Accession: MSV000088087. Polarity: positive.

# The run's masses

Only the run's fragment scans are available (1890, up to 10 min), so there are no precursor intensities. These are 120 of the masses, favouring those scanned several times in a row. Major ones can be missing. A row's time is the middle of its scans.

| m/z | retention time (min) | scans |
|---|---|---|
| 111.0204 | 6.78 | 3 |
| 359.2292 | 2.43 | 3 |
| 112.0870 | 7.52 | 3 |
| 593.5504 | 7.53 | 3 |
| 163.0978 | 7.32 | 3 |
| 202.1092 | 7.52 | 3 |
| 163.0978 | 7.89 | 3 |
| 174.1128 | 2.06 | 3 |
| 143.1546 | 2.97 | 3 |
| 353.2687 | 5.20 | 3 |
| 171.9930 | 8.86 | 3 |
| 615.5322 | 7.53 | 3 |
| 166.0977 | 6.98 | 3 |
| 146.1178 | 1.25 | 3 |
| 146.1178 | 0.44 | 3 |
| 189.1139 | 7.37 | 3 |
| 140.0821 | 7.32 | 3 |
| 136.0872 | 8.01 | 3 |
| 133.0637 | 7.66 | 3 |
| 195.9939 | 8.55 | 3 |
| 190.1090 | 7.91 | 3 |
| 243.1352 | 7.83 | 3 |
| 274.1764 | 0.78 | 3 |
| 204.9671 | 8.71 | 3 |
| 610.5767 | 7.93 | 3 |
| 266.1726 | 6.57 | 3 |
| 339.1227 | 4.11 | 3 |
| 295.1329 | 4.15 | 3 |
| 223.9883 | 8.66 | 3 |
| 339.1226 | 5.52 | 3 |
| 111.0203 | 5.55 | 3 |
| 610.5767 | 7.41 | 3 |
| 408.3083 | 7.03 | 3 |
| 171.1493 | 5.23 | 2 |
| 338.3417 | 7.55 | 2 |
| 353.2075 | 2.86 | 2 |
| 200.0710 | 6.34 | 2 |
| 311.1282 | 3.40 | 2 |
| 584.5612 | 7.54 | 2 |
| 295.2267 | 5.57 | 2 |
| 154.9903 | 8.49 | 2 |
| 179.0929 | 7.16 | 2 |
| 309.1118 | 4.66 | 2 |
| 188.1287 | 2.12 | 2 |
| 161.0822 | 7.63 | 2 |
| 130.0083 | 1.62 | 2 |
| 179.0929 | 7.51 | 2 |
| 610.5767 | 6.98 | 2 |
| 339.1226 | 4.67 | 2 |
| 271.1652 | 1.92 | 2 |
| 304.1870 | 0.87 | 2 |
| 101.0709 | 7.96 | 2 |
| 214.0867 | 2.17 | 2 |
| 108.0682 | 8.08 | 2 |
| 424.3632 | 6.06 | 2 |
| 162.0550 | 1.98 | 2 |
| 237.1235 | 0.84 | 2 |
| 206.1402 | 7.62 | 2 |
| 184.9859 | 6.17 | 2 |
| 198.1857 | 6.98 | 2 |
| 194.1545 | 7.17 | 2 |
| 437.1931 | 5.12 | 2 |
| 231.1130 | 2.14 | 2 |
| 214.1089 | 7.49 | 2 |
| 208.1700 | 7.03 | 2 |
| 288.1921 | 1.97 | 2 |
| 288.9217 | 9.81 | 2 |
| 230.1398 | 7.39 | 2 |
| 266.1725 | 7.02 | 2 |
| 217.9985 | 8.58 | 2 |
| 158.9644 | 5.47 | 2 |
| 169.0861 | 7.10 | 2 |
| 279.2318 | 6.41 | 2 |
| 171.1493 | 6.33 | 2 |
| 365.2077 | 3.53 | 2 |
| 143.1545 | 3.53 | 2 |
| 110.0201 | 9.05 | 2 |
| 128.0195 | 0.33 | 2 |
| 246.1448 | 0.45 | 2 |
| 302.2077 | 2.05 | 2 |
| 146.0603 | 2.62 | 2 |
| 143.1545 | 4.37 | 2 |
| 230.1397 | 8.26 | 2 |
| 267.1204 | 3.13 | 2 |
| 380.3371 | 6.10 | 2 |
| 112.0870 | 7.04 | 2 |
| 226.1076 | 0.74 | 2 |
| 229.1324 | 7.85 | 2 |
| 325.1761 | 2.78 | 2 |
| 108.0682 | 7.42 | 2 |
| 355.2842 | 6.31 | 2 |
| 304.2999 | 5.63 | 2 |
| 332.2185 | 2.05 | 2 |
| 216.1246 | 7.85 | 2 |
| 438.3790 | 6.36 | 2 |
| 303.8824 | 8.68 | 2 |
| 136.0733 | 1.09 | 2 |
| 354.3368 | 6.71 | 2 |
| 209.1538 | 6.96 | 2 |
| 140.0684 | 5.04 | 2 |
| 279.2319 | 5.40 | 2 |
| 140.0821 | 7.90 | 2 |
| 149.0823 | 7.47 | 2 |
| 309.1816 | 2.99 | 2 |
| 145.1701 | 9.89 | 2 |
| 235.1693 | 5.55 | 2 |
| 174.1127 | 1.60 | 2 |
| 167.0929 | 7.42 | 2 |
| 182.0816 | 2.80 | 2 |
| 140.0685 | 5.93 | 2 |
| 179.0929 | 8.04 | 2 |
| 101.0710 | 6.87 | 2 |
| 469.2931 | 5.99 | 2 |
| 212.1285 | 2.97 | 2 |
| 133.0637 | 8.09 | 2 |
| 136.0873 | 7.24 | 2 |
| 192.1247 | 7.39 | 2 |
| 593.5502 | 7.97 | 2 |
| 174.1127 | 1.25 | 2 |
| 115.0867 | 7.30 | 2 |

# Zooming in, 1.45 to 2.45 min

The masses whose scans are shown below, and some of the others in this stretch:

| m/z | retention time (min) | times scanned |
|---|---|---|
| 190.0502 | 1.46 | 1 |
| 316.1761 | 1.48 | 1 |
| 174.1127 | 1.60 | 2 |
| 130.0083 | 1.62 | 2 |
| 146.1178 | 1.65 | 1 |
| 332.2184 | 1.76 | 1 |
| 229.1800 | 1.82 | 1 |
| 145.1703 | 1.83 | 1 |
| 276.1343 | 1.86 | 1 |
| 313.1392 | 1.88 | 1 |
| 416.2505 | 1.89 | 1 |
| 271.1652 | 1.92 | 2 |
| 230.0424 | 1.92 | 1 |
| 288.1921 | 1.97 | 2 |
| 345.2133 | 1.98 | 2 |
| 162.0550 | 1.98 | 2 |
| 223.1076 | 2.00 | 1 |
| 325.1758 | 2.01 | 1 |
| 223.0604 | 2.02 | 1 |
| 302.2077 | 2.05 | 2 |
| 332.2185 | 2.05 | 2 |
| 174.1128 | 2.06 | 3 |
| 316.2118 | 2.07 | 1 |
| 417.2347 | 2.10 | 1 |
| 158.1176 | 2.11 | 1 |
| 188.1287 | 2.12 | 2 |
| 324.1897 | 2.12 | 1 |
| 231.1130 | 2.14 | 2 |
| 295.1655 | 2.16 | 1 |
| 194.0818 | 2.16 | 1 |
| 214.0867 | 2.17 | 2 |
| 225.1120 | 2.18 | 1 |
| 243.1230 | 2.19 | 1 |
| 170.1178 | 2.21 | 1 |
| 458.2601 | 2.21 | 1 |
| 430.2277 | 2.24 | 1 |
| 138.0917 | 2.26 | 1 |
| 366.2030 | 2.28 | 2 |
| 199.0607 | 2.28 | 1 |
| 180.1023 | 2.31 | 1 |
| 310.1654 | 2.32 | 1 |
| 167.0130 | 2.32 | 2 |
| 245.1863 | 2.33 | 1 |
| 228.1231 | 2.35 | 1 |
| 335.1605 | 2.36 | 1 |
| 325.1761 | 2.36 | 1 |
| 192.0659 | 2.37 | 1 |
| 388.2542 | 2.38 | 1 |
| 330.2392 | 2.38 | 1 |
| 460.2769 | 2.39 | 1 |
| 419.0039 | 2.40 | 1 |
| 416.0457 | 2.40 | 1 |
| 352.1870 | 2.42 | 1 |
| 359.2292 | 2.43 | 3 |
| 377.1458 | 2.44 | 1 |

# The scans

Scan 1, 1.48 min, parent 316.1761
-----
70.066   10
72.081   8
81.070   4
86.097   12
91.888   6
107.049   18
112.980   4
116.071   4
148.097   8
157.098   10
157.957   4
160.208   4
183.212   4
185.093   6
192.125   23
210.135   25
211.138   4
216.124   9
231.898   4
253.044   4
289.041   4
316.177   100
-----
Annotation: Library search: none. No confident formula. By mass alone: 157.098 C7H13N2O2+, 148.097 C6H14NO3+, 116.071 C5H10NO2+, 107.049 C7H7O+, 86.097 C5H12N+, 81.070 C6H9+, 72.081 C4H10N+, 70.066 C4H8N+.

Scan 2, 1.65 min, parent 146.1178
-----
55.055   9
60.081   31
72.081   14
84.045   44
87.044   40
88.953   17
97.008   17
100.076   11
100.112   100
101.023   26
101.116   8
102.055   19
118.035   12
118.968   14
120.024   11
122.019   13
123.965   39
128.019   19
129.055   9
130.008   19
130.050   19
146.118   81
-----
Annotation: Composition C7H16NO2+; not identified further. This scan alone may not settle the call.
Peak formulas, by exact mass:
  55.055 C4H7+ (loss of C3H9NO2)
  60.081 C3H10N+ (loss of C4H6O2)
  72.081 C4H10N+ (loss of C3H6O2)
  84.045 C4H6NO+
  87.044 C4H7O2+ (loss of C3H9N)
  100.076 C5H10NO+ (loss of C2H6O)
  100.112 C6H14N+ (loss of CH2O2)
  102.055 C4H8NO2+ (loss of C3H8)
  146.118 C7H16NO2+ precursor

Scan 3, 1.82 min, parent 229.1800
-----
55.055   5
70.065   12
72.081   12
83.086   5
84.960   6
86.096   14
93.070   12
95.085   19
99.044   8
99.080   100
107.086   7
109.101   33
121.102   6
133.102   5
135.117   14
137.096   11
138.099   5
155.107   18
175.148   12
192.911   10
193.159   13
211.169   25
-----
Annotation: Precursor ion composition C13H25O3+; no structure assigned.
Peak formulas, by exact mass:
  55.055 C4H7+ (loss of C9H18O3)
  83.086 C6H11+ (loss of C7H14O3)
  93.070 C7H9+
  95.085 C7H11+ (loss of C6H14O3)
  99.044 C5H7O2+ (loss of C8H18O)
  99.080 C6H11O+ (loss of C7H14O2)
  107.086 C8H11+
  109.101 C8H13+ (loss of C5H12O3)
  121.102 C9H13+
  133.102 C10H13+
  135.117 C10H15+
  155.107 C9H15O2+ (loss of C4H10O)
  175.148 C13H19+ (loss of 3 H2O)
  193.159 C13H21O+ (loss of 2 H2O)
  211.169 C13H23O2+ (loss of H2O)

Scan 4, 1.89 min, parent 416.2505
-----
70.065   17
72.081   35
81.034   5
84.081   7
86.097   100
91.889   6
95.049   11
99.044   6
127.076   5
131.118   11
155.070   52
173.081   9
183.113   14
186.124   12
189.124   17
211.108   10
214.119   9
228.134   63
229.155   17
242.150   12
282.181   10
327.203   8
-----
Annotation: Ion C18H34N5O6+, likely [M+H]+ of C18H33N5O6; structure open. Likely class: Polypeptides.
Peak formulas, by exact mass:
  70.065 C4H8N+
  72.081 C4H10N+
  81.034 C5H5O+
  84.081 C5H10N+
  86.097 C5H12N+
  95.049 C6H7O+
  99.044 C5H7O2+
  127.076 C7H11O2+
  131.118 C6H15N2O+
  155.070 C8H11O3+
  173.081 C8H13O4+
  183.113 C9H15N2O2+
  186.124 C8H16N3O2+
  189.124 C8H17N2O3+
  211.108 C10H15N2O3+
  214.119 C9H16N3O3+
  228.134 C10H18N3O3+ (loss of C8H16N2O3)
  229.155 C11H21N2O3+ (loss of C7H13N3O3)
  242.150 C11H20N3O3+ (loss of C7H14N2O3)
  282.181 C14H24N3O3+ (loss of C4H10N2O3)
  327.203 C15H27N4O4+ (loss of C3H7NO2)
Ranked candidates for C18H33N5O6 [M+H]+:
  CCC(C)C(N)C(=O)NC(CC(N)=O)C(=O)NC(C(=O)NC(C)C(=O)O)C(C)C (in silico) 17%
  none of these 83%

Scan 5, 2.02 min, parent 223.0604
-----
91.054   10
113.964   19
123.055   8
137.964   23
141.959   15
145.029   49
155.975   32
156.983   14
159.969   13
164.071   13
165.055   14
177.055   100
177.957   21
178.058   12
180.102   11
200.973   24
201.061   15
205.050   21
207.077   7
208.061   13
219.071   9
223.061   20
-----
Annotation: Composition C11H11O5+; not identified further.

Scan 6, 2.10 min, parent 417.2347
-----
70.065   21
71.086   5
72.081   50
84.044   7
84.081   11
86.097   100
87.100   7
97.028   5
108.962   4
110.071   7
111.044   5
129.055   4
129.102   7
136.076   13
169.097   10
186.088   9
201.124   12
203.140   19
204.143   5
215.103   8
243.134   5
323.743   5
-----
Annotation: Tentative composition C18H33N4O7+.
Peak formulas, by exact mass:
  70.065 C4H8N+
  71.086 C5H11+
  72.081 C4H10N+
  84.044 C4H6NO+
  84.081 C5H10N+
  86.097 C5H12N+
  97.028 C5H5O2+
  110.071 C5H8N3+
  111.044 C6H7O2+
  129.055 C6H9O3+
  129.102 C6H13N2O+
  136.076 C8H10NO+
  169.097 C8H13N2O2+
  186.088 C7H12N3O3+
  201.124 C9H17N2O3+
  203.140 C9H19N2O3+
  215.103 C9H15N2O4+
  243.134 C11H19N2O4+ (loss of C7H14N2O3)

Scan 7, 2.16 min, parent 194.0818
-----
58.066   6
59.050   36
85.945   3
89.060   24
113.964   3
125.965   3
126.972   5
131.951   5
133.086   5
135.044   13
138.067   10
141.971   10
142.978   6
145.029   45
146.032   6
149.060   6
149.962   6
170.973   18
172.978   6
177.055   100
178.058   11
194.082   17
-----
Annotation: Composition C10H12NO3+; not identified further.
Peak formulas, by exact mass:
  58.066 C3H8N+ (loss of C7H4O3)
  59.050 C3H7O+ (loss of C7H5NO2)
  89.060 C4H9O2+ (loss of C6H3NO)
  135.044 C8H7O2+ (loss of C2H5NO)
  145.029 C9H5O2+
  149.060 C9H9O2+ (loss of CH3NO)
  177.055 C10H9O3+ (loss of NH3)
  194.082 C10H12NO3+ precursor

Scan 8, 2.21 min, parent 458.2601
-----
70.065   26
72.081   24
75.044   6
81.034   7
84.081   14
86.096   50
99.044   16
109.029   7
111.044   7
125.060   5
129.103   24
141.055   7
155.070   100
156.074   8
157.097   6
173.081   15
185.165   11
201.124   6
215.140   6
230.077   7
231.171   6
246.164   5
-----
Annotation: Composition C19H40NO11+; not identified further.
Peak formulas, by exact mass:
  75.044 C3H7O2+
  81.034 C5H5O+
  99.044 C5H7O2+
  109.029 C6H5O2+
  111.044 C6H7O2+
  125.060 C7H9O2+
  141.055 C7H9O3+
  155.070 C8H11O3+
  173.081 C8H13O4+

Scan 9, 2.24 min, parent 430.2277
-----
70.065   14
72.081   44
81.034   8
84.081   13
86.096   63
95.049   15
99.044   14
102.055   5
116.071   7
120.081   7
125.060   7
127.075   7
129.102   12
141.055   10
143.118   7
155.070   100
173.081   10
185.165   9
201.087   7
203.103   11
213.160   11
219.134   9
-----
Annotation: Composition C17H36NO11+; not identified further.
Peak formulas, by exact mass:
  81.034 C5H5O+
  95.049 C6H7O+
  99.044 C5H7O2+
  125.060 C7H9O2+
  127.075 C7H11O2+
  141.055 C7H9O3+
  155.070 C8H11O3+
  173.081 C8H13O4+

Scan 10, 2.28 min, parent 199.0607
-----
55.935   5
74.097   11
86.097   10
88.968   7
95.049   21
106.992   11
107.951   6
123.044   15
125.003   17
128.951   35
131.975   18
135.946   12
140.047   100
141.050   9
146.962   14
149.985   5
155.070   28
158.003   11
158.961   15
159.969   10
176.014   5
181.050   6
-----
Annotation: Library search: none. No confident formula. Mass differences fit CO2 to 155.070. By mass alone: 155.070 C8H11O3+, 123.044 C7H7O2+, 95.049 C6H7O+.

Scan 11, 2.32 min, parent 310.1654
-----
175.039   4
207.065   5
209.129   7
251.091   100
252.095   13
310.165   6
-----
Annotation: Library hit: Sinapine; C16H24NO5; [M]+; COc1cc(C=CC(=O)OCC[N+](C)(C)C)cc(OC)c1O.
Peak formulas, by exact mass:
  207.065 C11H11O4+ (*C(=O)C=Cc1cc(OC)c(O)c(OC)c1)
  251.091 C13H15O5+ (*CCOC(=O)C=Cc1cc(OC)c(O)c(OC)c1)
  310.165 C16H24NO5+ precursor

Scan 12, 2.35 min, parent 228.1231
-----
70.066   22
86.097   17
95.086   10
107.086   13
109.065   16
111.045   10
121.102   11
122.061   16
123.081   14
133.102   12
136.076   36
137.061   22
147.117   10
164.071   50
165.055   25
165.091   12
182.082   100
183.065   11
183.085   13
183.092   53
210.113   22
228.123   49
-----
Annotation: Ion C11H18NO4+, likely [M+H]+ of C11H17NO4; structure open.
Peak formulas, by exact mass:
  70.066 C4H8N+ (loss of C7H10O4)
  86.097 C5H12N+ (loss of C6H6O4)
  95.086 C7H11+ (loss of C4H7NO4)
  107.086 C8H11+ (loss of C3H7NO4)
  109.065 C7H9O+ (loss of C4H9NO3)
  111.045 C6H7O2+ (loss of C5H11NO2)
  121.102 C9H13+ (loss of C2H5NO4)
  122.061 C7H8NO+ (loss of C4H10O3)
  123.081 C8H11O+ (loss of C3H7NO3)
  133.102 C10H13+ (loss of CH5NO4)
  136.076 C8H10NO+ (loss of C3H8O3)
  137.061 C8H9O2+ (loss of C3H9NO2)
  164.071 C9H10NO2+
  165.055 C9H9O3+
  165.091 C10H13O2+ (loss of CH5NO2)
  182.082 C9H12NO3+ (loss of C2H6O)
  183.065 C9H11O4+ (loss of C2H7N)
  210.113 C11H16NO3+ (loss of H2O)
  228.123 C11H18NO4+ precursor

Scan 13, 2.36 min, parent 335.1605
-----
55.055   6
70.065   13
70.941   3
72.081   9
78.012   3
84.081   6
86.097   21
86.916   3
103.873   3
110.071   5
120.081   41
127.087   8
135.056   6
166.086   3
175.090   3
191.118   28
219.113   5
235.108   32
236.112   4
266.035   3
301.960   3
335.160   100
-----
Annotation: Composition C17H23N2O5+; not identified further. This scan alone may not settle the call.
Peak formulas, by exact mass:
  55.055 C4H7+
  70.065 C4H8N+
  72.081 C4H10N+
  84.081 C5H10N+
  86.097 C5H12N+
  120.081 C8H10N+
  127.087 C6H11N2O+
  135.056 C7H7N2O+
  166.086 C9H12NO2+ (loss of C8H11NO3)
  191.118 C11H15N2O+ (loss of C6H8O4)
  219.113 C12H15N2O2+ (loss of C5H8O3)
  235.108 C12H15N2O3+ (loss of C5H8O2)
  335.160 C17H23N2O5+ precursor

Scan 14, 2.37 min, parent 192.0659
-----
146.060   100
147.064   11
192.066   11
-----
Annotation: [M+H]+ of C10H9NO3; best candidate, uncertain: 5-hydroxyindole-3-acetic acid, O=C(O)Cc1c[nH]c2ccc(O)cc12.
Peak formulas, by exact mass:
  146.060 C9H8NO+ (loss of CH2O2)
  192.066 C10H10NO3+ precursor
Ranked candidates for C10H9NO3 [M+H]+:
  5-hydroxyindole-3-acetic acid, O=C(O)Cc1c[nH]c2ccc(O)cc12 52%
  (2-oxo-2,3-dihydro-1H-indol-3-yl)acetic acid, O=C(O)CC1C(O)=Nc2ccccc21 4%
  none of these 44%

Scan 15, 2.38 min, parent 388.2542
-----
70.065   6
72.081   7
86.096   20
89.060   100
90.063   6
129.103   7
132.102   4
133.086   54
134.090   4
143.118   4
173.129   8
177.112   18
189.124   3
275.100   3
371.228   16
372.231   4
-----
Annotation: Composition C16H38NO9+; not identified further. Likely class: Organooxygen compounds.
Peak formulas, by exact mass:
  89.060 C4H9O2+
  133.086 C6H13O3+
  177.112 C8H17O4+
  371.228 C16H35O9+ (loss of NH3)

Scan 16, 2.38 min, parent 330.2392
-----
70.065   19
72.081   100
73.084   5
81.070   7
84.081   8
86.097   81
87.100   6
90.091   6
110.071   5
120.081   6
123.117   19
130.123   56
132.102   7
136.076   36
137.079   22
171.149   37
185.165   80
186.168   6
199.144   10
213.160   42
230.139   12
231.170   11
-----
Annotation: Ion C16H32N3O4+, likely [M+H]+ of C16H31N3O4; structure open.
Peak formulas, by exact mass:
  70.065 C4H8N+
  72.081 C4H10N+
  81.070 C6H9+
  84.081 C5H10N+
  86.097 C5H12N+
  90.091 C4H12NO+
  110.071 C5H8N3+
  120.081 C8H10N+
  123.117 C9H15+
  130.123 C7H16NO+
  132.102 C6H14NO2+ (loss of C10H18N2O2)
  136.076 C8H10NO+
  171.149 C9H19N2O+ (loss of C7H13NO3)
  185.165 C10H21N2O+ (loss of C6H11NO3)
  199.144 C10H19N2O2+ (loss of C6H13NO2)
  213.160 C11H21N2O2+ (loss of C5H11NO2)
  230.139 C11H20NO4+ (loss of C5H12N2)
  231.170 C11H23N2O3+ (loss of C5H9NO)
Ranked candidates for C16H31N3O4 [M+H]+:
  Leu-Val-Val, CC(C)CC(N)C(=O)NC(C(=O)NC(C(=O)O)C(C)C)C(C)C 11%
  Ile-Val-Val, CCC(C)C(N)C(=O)NC(C(=O)NC(C(=O)O)C(C)C)C(C)C 5%
  Val-Ile-Val, CCC(C)C(NC(=O)C(N)C(C)C)C(=O)NC(C(=O)O)C(C)C 5%
  Val-Leu-Val, CC(C)CC(NC(=O)C(N)C(C)C)C(=O)NC(C(=O)O)C(C)C 3%
  none of these 76%

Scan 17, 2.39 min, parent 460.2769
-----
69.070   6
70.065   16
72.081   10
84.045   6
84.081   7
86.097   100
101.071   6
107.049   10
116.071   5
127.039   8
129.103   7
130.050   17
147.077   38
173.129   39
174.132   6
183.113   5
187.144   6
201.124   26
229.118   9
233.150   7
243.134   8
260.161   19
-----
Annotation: Ion C20H38N5O7+, likely [M+H]+ of C20H37N5O7; structure open.
Peak formulas, by exact mass:
  69.070 C5H9+
  70.065 C4H8N+
  72.081 C4H10N+
  84.045 C4H6NO+
  84.081 C5H10N+
  86.097 C5H12N+
  101.071 C4H9N2O+
  107.049 C7H7O+
  116.071 C5H10NO2+
  127.039 C6H7O3+
  129.103 C6H13N2O+
  130.050 C5H8NO3+
  147.077 C5H11N2O3+
  173.129 C8H17N2O2+
  183.113 C9H15N2O2+
  187.144 C9H19N2O2+
  201.124 C9H17N2O3+
  229.118 C10H17N2O4+
  233.150 C10H21N2O4+
  243.134 C11H19N2O4+
  260.161 C11H22N3O4+

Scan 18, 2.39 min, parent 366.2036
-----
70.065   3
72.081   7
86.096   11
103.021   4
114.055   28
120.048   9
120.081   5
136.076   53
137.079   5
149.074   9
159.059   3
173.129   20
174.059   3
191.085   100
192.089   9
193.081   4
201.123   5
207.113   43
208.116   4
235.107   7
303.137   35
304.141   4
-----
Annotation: Tentative composition C18H28N3O5+. This scan alone may not settle the call.
Peak formulas, by exact mass:
  72.081 C4H10N+
  86.096 C5H12N+
  114.055 C5H8NO2+
  120.081 C8H10N+
  136.076 C8H10NO+
  173.129 C8H17N2O2+ (loss of C10H11NO3)
  191.085 C15H11+
  201.123 C9H17N2O3+ (loss of C9H11NO2)
  207.113 C11H15N2O2+ (loss of C7H13NO3)
  235.107 C12H15N2O3+ (loss of C6H13NO2)

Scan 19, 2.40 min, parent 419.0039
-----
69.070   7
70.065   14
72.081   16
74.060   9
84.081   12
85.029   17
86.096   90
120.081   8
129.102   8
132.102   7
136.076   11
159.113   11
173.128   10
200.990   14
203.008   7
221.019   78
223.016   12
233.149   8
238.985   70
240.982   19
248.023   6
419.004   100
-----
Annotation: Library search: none. No confident formula. By mass alone: 173.128 C8H17N2O2+, 159.113 C7H15N2O2+, 136.076 C8H10NO+, 132.102 C6H14NO2+, 129.102 C6H13N2O+, 120.081 C8H10N+, 86.096 C5H12N+, 85.029 C4H5O2+, 84.081 C5H10N+, 74.060 C3H8NO+, 72.081 C4H10N+, 70.065 C4H8N+, 69.070 C5H9+.

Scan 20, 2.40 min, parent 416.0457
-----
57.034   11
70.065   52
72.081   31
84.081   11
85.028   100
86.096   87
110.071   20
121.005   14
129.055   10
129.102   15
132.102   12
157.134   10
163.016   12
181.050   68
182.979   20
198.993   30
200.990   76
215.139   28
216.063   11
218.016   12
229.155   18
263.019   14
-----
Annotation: Tentative composition C12H23Cl3NO8+. What was isolated is the M+2 isotope of that ion.

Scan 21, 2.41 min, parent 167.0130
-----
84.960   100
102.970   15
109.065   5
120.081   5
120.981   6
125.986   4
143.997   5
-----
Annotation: Likely inorganic or metal-containing ion.

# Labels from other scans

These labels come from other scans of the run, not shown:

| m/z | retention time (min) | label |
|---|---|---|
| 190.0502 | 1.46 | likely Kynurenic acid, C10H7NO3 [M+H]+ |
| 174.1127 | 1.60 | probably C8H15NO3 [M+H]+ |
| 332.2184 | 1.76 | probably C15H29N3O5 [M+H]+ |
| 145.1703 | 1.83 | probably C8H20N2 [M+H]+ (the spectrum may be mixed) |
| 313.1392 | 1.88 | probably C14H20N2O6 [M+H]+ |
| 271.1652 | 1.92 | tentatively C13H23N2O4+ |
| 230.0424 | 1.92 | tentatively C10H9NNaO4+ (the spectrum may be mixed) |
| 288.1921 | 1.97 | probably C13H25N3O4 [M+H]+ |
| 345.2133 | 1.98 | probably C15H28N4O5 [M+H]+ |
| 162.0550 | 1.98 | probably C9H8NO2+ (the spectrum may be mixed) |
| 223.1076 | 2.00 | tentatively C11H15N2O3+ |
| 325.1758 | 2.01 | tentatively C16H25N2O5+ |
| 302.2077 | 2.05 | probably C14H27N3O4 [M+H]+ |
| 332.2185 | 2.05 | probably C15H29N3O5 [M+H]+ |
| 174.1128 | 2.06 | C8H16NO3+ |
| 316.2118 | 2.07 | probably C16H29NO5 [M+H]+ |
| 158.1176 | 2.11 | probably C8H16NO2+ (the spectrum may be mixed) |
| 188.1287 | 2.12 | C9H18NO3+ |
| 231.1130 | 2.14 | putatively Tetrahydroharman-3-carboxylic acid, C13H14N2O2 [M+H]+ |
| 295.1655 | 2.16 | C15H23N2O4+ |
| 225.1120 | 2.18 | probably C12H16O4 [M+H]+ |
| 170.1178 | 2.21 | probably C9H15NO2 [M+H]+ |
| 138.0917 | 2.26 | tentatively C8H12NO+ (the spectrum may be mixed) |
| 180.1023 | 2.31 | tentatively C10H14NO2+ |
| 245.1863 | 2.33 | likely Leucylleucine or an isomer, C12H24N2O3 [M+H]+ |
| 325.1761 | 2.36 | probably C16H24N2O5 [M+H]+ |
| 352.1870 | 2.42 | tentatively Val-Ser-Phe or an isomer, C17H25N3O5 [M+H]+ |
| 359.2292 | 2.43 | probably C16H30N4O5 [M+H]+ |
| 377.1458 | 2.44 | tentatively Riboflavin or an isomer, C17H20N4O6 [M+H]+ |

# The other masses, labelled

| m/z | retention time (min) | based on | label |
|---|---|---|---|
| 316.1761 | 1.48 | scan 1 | unknown |
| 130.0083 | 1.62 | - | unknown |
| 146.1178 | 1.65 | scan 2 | probably C7H16NO2+ |
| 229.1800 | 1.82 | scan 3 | C13H25O3+ |
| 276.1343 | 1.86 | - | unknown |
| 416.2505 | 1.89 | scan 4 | probably C18H33N5O6 [M+H]+ |
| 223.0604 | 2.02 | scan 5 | probably C11H11O5+ |
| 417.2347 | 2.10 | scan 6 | tentatively C18H33N4O7+ |
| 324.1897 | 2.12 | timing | probably [M+Na]+ of the molecule that gives 302.2077 (C14H27N3O4) |
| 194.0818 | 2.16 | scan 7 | C10H12NO3+ |
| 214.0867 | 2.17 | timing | probably [M+H-NH3]+ of the molecule that gives 231.1130 (putatively Tetrahydroharman-3-carboxylic acid) |
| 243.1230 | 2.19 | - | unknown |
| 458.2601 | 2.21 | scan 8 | C19H40NO11+ |
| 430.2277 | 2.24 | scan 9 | C17H36NO11+ |
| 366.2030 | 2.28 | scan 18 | tentatively C18H28N3O5+ |
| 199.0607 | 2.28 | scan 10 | unknown |
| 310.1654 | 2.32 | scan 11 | putatively Sinapine, C16H24NO5 [M]+ |
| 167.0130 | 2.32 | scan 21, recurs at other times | probably an inorganic or metal-containing ion (perhaps background, or a peak's tail) |
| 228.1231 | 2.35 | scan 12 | probably C11H17NO4 [M+H]+ |
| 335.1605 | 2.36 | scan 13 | probably C17H23N2O5+ |
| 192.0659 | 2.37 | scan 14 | tentatively 5-hydroxyindole-3-acetic acid, C10H9NO3 [M+H]+ |
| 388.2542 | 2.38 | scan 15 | C16H38NO9+ |
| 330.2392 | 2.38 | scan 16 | probably C16H31N3O4 [M+H]+ |
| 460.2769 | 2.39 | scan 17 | probably C20H37N5O7 [M+H]+ |
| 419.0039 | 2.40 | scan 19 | unknown |
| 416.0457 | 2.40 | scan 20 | perhaps an isotope peak of C12H23Cl3NO8+ |

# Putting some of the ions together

- At 2.05 min, 2 masses probably come from one molecule, C14H27N3O4: 302.2077 [M+H]+ and 324.1897 [M+Na]+.
- At 2.14 min, 2 masses probably come from one molecule, putatively Tetrahydroharman-3-carboxylic acid (C13H14N2O2): 231.1130 [M+H]+ and 214.0867 [M+H-NH3]+.